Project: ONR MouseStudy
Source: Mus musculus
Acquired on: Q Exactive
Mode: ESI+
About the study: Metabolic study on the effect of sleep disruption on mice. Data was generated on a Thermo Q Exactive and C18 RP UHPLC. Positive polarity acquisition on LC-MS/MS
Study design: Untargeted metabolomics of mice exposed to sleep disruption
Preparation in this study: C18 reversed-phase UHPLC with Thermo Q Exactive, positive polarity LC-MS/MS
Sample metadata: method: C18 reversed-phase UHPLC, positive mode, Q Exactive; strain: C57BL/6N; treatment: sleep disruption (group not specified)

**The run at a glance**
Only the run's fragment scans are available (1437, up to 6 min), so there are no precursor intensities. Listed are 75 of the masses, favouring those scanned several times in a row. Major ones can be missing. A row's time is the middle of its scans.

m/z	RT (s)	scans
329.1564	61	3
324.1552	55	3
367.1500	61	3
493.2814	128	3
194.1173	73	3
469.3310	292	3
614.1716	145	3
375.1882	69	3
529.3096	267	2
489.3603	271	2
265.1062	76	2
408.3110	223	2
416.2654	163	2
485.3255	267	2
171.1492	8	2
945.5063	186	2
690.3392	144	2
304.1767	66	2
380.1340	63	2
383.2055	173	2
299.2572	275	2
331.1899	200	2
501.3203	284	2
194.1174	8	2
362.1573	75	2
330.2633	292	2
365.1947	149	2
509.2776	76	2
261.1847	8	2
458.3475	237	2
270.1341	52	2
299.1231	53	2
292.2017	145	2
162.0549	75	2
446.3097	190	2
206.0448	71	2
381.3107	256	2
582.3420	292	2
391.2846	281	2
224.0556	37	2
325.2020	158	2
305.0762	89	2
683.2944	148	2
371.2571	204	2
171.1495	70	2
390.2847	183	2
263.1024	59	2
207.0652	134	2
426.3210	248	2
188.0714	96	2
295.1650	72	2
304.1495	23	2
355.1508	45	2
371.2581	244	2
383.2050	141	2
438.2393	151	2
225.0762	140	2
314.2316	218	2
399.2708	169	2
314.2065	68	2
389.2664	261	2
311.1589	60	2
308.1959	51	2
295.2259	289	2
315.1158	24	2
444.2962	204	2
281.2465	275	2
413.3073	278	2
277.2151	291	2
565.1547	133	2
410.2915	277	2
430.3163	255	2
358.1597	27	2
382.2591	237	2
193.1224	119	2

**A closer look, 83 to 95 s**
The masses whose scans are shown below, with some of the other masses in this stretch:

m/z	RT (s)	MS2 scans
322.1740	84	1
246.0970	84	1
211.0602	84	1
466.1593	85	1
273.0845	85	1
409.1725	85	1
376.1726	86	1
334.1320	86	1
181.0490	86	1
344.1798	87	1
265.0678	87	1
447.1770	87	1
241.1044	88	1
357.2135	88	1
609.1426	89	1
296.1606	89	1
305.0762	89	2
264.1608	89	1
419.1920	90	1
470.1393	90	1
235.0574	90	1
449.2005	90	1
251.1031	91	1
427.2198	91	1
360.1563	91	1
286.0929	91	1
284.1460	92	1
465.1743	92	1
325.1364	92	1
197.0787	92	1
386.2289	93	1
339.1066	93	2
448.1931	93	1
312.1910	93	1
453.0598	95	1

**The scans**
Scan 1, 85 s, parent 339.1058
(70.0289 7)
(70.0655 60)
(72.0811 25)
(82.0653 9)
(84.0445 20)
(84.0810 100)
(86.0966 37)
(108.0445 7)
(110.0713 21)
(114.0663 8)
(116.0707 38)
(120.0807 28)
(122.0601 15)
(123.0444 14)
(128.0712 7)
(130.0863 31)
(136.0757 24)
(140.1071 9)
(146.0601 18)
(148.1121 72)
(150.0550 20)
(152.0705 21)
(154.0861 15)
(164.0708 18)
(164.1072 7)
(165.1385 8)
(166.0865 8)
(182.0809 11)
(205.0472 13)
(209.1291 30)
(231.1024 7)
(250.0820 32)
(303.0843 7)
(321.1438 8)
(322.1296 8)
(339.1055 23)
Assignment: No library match. Ranked ion formulas (unconfirmed): C10H20N4O7P+ 0.16. By mass alone: 164.1072 C10H14NO+, 148.1121 C10H14N+, 128.0712 C6H10NO2+, 123.0444 C7H7O2+, 120.0807 C8H10N+, 116.0707 C5H10NO2+, 86.0966 C5H12N+, 84.0810 C5H10N+, 84.0445 C4H6NO+, 82.0653 C5H8N+, 72.0811 C4H10N+, 70.0655 C4H8N+, 70.0289 C3H4NO+.

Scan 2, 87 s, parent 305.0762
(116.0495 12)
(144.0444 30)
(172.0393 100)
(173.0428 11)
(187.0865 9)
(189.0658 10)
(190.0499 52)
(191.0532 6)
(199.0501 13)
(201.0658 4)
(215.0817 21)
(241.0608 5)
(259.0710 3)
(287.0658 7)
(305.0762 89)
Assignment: Ion formula C14H13N2O6+; adduct and structure open. Class: Carboxylic acids and derivatives.
Peaks: 116.0495 C8H6N+; 144.0444 C9H6NO+; 172.0393 C10H6NO2+; 187.0865 C11H11N2O+; 189.0658 C10H9N2O2+; 190.0499 C10H8NO3+; 199.0501 C11H7N2O2+; 201.0658 C11H9N2O2+; 215.0817 C12H11N2O2+; 241.0608 C13H9N2O3+; 287.0658 C14H11N2O5+; 305.0762 precursor

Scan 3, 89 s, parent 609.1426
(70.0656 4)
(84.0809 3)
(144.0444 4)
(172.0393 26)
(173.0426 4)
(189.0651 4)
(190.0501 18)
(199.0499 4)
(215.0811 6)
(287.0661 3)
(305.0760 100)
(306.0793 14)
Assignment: Best ion formula, uncertain: C28H25N4O12+. Another ion of the same compound would help confirm this.
Peaks: 144.0444 C9H6NO+; 172.0393 C10H6NO2+; 190.0501 C10H8NO3+; 215.0811 C12H11N2O2+; 305.0760 C14H13N2O6+

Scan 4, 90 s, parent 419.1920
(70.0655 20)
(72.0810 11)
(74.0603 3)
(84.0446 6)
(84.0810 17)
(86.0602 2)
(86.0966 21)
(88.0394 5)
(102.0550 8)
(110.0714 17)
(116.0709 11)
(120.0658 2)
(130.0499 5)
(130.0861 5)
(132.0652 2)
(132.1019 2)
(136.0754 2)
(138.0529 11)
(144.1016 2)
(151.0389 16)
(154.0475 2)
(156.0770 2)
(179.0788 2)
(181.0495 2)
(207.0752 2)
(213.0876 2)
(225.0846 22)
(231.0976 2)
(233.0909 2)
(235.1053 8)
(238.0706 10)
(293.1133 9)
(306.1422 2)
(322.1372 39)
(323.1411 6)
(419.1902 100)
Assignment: Likely formula C18H28N4O6 ([M+Na]+, ion C18H28N4NaO6+). Class: Polypeptides.
Peaks: 70.0655 C4H8N+; 72.0810 C4H10N+; 74.0603 C3H8NO+; 84.0446 C4H6NO+; 84.0810 C5H10N+; 86.0602 C4H8NO+; 86.0966 C5H12N+; 88.0394 C3H6NO2+; 102.0550 C4H8NO2+; 110.0714 C5H8N3+; 116.0709 C5H10NO2+; 120.0658 C4H10NO3+; 130.0499 C5H8NO3+; 130.0861 C6H12NO2+; 132.0652 C5H10NO3+; 132.1019 C6H14NO2+; 136.0754 C8H10NO+; 138.0529 C5H9NNaO2+; 144.1016 C7H14NO2+; 151.0389 C8H7O3+; 154.0475 C5H9NNaO3+; 156.0770 C6H10N3O2+; 179.0788 C7H12N2NaO2+; 207.0752 C8H12N2NaO3+; 225.0846 C8H14N2NaO4+; 231.0976 C9H15N2O5+; 235.1053 C10H16N2NaO3+; 238.0706 C11H12NO5+; 306.1422 C13H21N3NaO4+; 322.1372 C13H21N3NaO5+; 419.1902 precursor

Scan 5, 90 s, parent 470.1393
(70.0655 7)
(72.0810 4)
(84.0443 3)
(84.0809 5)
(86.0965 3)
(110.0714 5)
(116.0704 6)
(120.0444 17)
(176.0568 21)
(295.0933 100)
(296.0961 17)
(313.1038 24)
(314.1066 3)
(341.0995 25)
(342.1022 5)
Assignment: Likely formula C20H19N7O7 ([M+H]+, ion C20H20N7O7+).
Candidates for C20H19N7O7 [M+H]+, with the chance of each: N=c1nc(O)c2nc(CN(C=O)c3ccc(C(=O)NC(CCC(=O)O)C(=O)O)cc3)cnc2[nH]1, p=45%; other, p=55%
Peaks: 70.0655 C4H8N+; 84.0809 C5H10N+; 110.0714 C5H8N3+; 116.0704 C5H10NO2+; 120.0444 C7H6NO+; 176.0568 C7H6N5O+; 341.0995 C15H13N6O4+

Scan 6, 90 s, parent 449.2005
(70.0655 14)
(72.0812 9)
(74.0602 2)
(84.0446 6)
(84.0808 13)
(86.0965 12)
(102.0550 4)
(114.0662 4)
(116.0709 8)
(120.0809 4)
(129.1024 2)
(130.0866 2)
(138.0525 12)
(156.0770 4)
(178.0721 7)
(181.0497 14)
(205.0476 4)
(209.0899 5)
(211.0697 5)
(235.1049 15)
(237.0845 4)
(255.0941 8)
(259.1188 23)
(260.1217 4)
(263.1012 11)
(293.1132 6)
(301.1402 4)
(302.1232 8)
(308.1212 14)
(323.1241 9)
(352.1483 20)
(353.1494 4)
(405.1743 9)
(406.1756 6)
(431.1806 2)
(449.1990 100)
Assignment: Likely formula C19H30N4O7 ([M+Na]+, ion C19H30N4NaO7+).
Candidates for C19H30N4O7 [M+Na]+, with the chance of each: CC(=O)NC(C)C(=O)NC(C(=O)N1CCCC1C(=O)N1CCCC1C(=O)O)C(C)O (in silico), p=12%; Asp-Val-Pro-Pro, CC(C)C(NC(=O)C(N)CC(=O)O)C(=O)N1CCCC1C(=O)N1CCCC1C(=O)O, p=5%; other, p=83%
Peaks: 70.0655 C4H8N+; 72.0812 C4H10N+; 74.0602 C3H8NO+; 84.0446 C4H6NO+; 84.0808 C5H10N+; 86.0965 C5H12N+; 102.0550 C4H8NO2+; 114.0662 C4H8N3O+; 116.0709 C5H10NO2+; 120.0809 C8H10N+; 129.1024 C6H13N2O+; 130.0866 C6H12NO2+; 138.0525 C5H9NNaO2+; 156.0770 C6H10N3O2+; 178.0721 C6H12NO5+; 181.0497 C9H9O4+; 209.0899 C8H14N2NaO3+; 211.0697 C7H12N2NaO4+; 302.1232 C13H20NO7+; 308.1212 C12H19N3NaO5+; 405.1743 C17H26N4NaO6+; 449.1990 precursor

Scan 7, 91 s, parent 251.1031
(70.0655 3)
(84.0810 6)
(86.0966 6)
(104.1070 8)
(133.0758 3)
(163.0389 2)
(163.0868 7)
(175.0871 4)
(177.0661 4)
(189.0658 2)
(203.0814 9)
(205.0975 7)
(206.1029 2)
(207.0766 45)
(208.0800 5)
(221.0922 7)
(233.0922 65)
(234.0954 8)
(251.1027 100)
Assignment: Ion formula C12H15N2O4+; adduct and structure open.
Peaks: 70.0655 C4H8N+; 84.0810 C5H10N+; 133.0758 C8H9N2+; 163.0868 C9H11N2O+; 175.0871 C10H11N2O+; 177.0661 C9H9N2O2+; 203.0814 C11H11N2O2+; 205.0975 C11H13N2O2+; 207.0766 C10H11N2O3+; 221.0922 C11H13N2O3+; 233.0922 C12H13N2O3+; 251.1027 precursor

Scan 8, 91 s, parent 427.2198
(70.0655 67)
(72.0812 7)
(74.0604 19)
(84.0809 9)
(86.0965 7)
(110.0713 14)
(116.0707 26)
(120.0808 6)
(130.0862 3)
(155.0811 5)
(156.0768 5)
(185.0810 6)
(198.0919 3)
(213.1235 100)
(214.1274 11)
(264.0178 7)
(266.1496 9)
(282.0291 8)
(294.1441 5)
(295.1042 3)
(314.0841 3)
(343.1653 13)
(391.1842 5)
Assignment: Elutes with scan 6, and together they fit one molecule, C19H30N4O7, as [M+Na]+ there and [M+H]+ here. So this ion is probably C19H31N4O7+.
Candidates for C19H30N4O7 [M+H]+, with the chance of each: CC(=O)NC(C)C(=O)NC(C(=O)N1CCCC1C(=O)N1CCCC1C(=O)O)C(C)O (in silico), p=16%; other, p=84%
Peaks: 70.0655 C4H8N+; 72.0812 C4H10N+; 74.0604 C3H8NO+; 84.0809 C5H10N+; 86.0965 C5H12N+; 110.0713 C5H8N3+; 116.0707 C5H10NO2+; 120.0808 C8H10N+; 155.0811 C7H11N2O2+; 156.0768 C6H10N3O2+; 185.0810 C9H13O4+; 213.1235 C10H17N2O3+; 266.1496 C13H20N3O3+; 294.1441 C14H20N3O4+

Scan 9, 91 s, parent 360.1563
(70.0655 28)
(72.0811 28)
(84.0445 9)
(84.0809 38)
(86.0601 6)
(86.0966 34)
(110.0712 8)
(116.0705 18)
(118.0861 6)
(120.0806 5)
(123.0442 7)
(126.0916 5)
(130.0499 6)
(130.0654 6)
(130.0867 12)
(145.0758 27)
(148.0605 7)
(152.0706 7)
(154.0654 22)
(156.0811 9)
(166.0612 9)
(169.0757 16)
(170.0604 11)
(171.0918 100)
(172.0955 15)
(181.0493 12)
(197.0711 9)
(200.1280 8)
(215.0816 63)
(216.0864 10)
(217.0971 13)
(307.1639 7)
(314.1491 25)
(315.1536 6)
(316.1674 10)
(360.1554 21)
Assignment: Likely formula C18H21N3O5 ([M+H]+, ion C18H22N3O5+).
Candidates for C18H21N3O5 [M+H]+, with the chance of each: CC(C)C(NC(=O)C1Cc2c([nH]c3ccccc23)C(C(=O)O)N1)C(=O)O (in silico), p=10%; other, p=90%
Peaks: 70.0655 C4H8N+; 72.0811 C4H10N+; 84.0445 C4H6NO+; 84.0809 C5H10N+; 86.0601 C4H8NO+; 86.0966 C5H12N+; 110.0712 C5H8N3+; 116.0705 C5H10NO2+; 118.0861 C5H12NO2+; 120.0806 C8H10N+; 123.0442 C7H7O2+; 126.0916 C7H12NO+; 130.0499 C5H8NO3+; 130.0654 C9H8N+; 130.0867 C6H12NO2+; 145.0758 C9H9N2+; 148.0605 C5H10NO4+; 152.0706 C8H10NO2+; 154.0654 C11H8N+; 156.0811 C11H10N+; 166.0612 C7H8N3O2+; 169.0757 C11H9N2+; 170.0604 C11H8NO+; 171.0918 C11H11N2+; 181.0493 C9H9O4+; 197.0711 C12H9N2O+; 200.1280 C10H18NO3+; 215.0816 C12H11N2O2+; 217.0971 C12H13N2O2+; 314.1491 C17H20N3O3+; 316.1674 C17H22N3O3+; 360.1554 precursor

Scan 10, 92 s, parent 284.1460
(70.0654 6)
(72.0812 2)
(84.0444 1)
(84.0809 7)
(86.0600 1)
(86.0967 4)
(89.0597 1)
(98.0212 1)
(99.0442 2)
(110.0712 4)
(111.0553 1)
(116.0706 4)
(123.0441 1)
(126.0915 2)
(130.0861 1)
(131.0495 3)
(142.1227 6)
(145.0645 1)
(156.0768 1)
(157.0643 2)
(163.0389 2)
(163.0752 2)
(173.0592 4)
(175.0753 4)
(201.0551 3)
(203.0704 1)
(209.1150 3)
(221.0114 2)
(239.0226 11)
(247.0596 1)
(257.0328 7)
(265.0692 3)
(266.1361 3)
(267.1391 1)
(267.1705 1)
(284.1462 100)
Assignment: Likely formula C12H23NO5 ([M+Na]+, ion C12H23NNaO5+).
Peaks: 70.0654 C4H8N+; 72.0812 C4H10N+; 84.0444 C4H6NO+; 84.0809 C5H10N+; 86.0600 C4H8NO+; 86.0967 C5H12N+; 89.0597 C4H9O2+; 98.0212 C2H5NNaO2+; 99.0442 C5H7O2+; 116.0706 C5H10NO2+; 123.0441 C7H7O2+; 126.0915 C7H12NO+; 130.0861 C6H12NO2+; 131.0495 C9H7O+; 142.1227 C8H16NO+; 145.0645 C10H9O+; 157.0643 C11H9O+; 163.0752 C10H11O2+; 175.0753 C11H11O2+; 209.1150 C10H18NaO3+; 266.1361 C12H21NNaO4+; 284.1462 precursor

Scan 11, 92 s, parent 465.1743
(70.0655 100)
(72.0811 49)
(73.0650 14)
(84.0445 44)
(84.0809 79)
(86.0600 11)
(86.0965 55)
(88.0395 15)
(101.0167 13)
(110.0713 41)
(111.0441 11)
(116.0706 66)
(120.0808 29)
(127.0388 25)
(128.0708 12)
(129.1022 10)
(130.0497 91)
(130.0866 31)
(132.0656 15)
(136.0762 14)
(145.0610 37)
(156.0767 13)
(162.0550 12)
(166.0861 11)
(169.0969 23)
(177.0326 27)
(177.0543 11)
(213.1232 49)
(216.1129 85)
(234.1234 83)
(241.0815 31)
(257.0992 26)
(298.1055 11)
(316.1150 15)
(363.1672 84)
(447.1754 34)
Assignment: Comes out with scan 6, and together they fit one molecule, C19H30N4O7, as [M+Na]+ there and [M+K]+ here. Going by this scan only: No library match. No formula scored well. By mass alone: 136.0762 C8H10NO+, 132.0656 C5H10NO3+, 130.0866 C6H12NO2+, 130.0497 C5H8NO3+, 120.0808 C8H10N+, 116.0706 C5H10NO2+, 88.0395 C3H6NO2+, 86.0965 C5H12N+, 86.0600 C4H8NO+, 84.0809 C5H10N+, 84.0445 C4H6NO+, 73.0650 C4H9O+, 72.0811 C4H10N+, 70.0655 C4H8N+.

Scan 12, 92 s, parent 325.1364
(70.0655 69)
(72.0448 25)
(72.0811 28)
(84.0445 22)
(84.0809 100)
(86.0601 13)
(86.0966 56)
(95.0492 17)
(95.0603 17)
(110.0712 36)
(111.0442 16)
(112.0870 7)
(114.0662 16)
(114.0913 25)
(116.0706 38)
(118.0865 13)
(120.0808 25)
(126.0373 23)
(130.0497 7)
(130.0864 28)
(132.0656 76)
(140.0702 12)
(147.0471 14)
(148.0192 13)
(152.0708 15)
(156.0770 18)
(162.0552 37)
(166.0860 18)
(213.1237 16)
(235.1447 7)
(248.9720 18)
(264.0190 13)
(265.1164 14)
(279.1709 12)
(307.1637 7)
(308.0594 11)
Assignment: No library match. No formula scored well. Neutral losses: C2H4O2 to 265.1164. By mass alone: 132.0656 C5H10NO3+, 130.0497 C5H8NO3+, 120.0808 C8H10N+, 118.0865 C5H12NO2+, 116.0706 C5H10NO2+, 95.0603 C5H7N2+, 86.0966 C5H12N+, 86.0601 C4H8NO+, 84.0809 C5H10N+, 84.0445 C4H6NO+, 72.0811 C4H10N+, 72.0448 C3H6NO+, 70.0655 C4H8N+.

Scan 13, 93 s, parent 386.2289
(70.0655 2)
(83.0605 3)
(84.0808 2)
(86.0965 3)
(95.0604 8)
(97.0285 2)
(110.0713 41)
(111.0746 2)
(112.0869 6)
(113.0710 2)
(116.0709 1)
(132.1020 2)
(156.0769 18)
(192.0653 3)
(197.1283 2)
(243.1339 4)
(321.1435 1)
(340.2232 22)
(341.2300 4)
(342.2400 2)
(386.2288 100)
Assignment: Level 3: related to the [M+H]+ ion of a known compound, CCCCCC(C)NC(Cc1cnc[nH]1)C(=O)O, with +C5H8O4 (+132.0423 Da). So [M+H]+ of C18H31N3O6. Treat the relationship as a lead only.
Peaks: 83.0605 C4H7N2+; 95.0604 C5H7N2+; 110.0713 C5H8N3+; 112.0869 C5H10N3+; 156.0769 C6H10N3O2+; 340.2232 C17H30N3O4+; 342.2400 C17H32N3O4+; 386.2288 precursor

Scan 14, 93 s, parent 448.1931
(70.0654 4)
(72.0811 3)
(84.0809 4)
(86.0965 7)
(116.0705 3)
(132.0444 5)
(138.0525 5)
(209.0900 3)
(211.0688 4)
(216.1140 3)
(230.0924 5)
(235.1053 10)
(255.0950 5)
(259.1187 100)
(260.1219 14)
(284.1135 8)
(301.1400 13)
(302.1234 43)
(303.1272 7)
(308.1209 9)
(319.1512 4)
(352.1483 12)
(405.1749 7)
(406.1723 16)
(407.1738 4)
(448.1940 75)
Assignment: [M+H]+ of C19H25N7O6; best candidate, uncertain: NC1=NC2NCC(CNc3ccc(C(=O)NC(CCC(=O)O)C(=O)O)cc3)NC2C(=O)N1. Class: Carboxylic acids and derivatives.
Candidates for C19H25N7O6 [M+H]+, with the chance of each: NC1=NC2NCC(CNc3ccc(C(=O)NC(CCC(=O)O)C(=O)O)cc3)NC2C(=O)N1, p=56%; other, p=44%
Peaks: 70.0654 C4H8N+; 86.0965 C5H12N+; 132.0444 C8H6NO+; 230.0924 C12H12N3O2+; 302.1234 C14H16N5O3+; 319.1512 C14H19N6O3+; 406.1723 C18H24N5O6+; 448.1940 precursor

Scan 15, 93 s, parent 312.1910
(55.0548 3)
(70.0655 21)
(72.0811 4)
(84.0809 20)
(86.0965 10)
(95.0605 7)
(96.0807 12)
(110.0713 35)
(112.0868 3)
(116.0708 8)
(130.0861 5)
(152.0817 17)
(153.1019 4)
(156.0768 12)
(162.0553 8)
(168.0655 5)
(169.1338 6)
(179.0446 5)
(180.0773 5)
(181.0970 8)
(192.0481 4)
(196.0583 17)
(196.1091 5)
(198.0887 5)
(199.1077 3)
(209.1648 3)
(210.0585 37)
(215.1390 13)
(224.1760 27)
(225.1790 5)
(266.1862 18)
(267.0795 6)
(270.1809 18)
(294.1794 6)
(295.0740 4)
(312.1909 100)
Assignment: Best ion formula, uncertain: C15H26N3O4+.
Peaks: 55.0548 C4H7+; 70.0655 C4H8N+; 72.0811 C4H10N+; 84.0809 C5H10N+; 86.0965 C5H12N+; 95.0605 C5H7N2+; 96.0807 C6H10N+; 110.0713 C5H8N3+; 112.0868 C5H10N3+; 116.0708 C5H10NO2+; 130.0861 C6H12NO2+; 152.0817 C7H10N3O+; 153.1019 C8H13N2O+; 156.0768 C6H10N3O2+; 162.0553 C9H8NO2+; 168.0655 C8H10NO3+; 169.1338 C9H17N2O+; 180.0773 C8H10N3O2+; 181.0970 C9H13N2O2+; 198.0887 C10H14O4+•; 199.1077 C9H15N2O3+; 209.1648 C12H21N2O+; 215.1390 C10H19N2O3+; 224.1760 C12H22N3O+; 266.1862 C14H24N3O2+; 270.1809 C13H24N3O3+; 312.1909 precursor

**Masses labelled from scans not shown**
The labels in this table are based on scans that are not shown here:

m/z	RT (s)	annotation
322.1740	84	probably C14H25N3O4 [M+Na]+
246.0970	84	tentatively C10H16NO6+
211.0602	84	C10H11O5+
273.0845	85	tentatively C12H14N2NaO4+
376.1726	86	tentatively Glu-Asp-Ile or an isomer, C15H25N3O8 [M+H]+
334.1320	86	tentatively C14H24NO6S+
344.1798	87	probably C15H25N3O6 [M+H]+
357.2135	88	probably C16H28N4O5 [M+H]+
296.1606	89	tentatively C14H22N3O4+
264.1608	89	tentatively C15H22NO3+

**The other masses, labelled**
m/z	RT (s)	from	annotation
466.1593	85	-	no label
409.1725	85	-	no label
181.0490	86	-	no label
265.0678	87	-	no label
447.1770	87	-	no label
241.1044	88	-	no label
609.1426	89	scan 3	tentatively C28H25N4O12+
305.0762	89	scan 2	C14H13N2O6+
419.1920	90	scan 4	probably C18H28N4O6 [M+Na]+
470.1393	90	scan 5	probably C20H19N7O7 [M+H]+
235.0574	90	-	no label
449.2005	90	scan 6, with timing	probably [M+Na]+ of the molecule that gives 427.2198 (C19H30N4O7)
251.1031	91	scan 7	C12H15N2O4+
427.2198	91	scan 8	probably C19H30N4O7 [M+H]+
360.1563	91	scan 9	probably C18H21N3O5 [M+H]+
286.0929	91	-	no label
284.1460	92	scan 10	probably C12H23NO5 [M+Na]+
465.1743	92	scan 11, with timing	probably [M+K]+ of the molecule that gives 427.2198 (C19H30N4O7)
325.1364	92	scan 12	no label
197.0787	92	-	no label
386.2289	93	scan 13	probably C18H31N3O6 [M+H]+
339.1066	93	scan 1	no label
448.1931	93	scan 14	tentatively NC1=NC2NCC(CNc3ccc(C(=O)NC(CCC(=O)O)C(=O)O)cc3)NC2C(=O)N1, C19H25N7O6 [M+H]+
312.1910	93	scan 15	tentatively C15H26N3O4+
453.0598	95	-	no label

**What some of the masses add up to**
- At 91 s, 3 masses probably come from one molecule, C19H30N4O7: 427.2198 [M+H]+, 449.2005 [M+Na]+ and 465.1743 [M+K]+.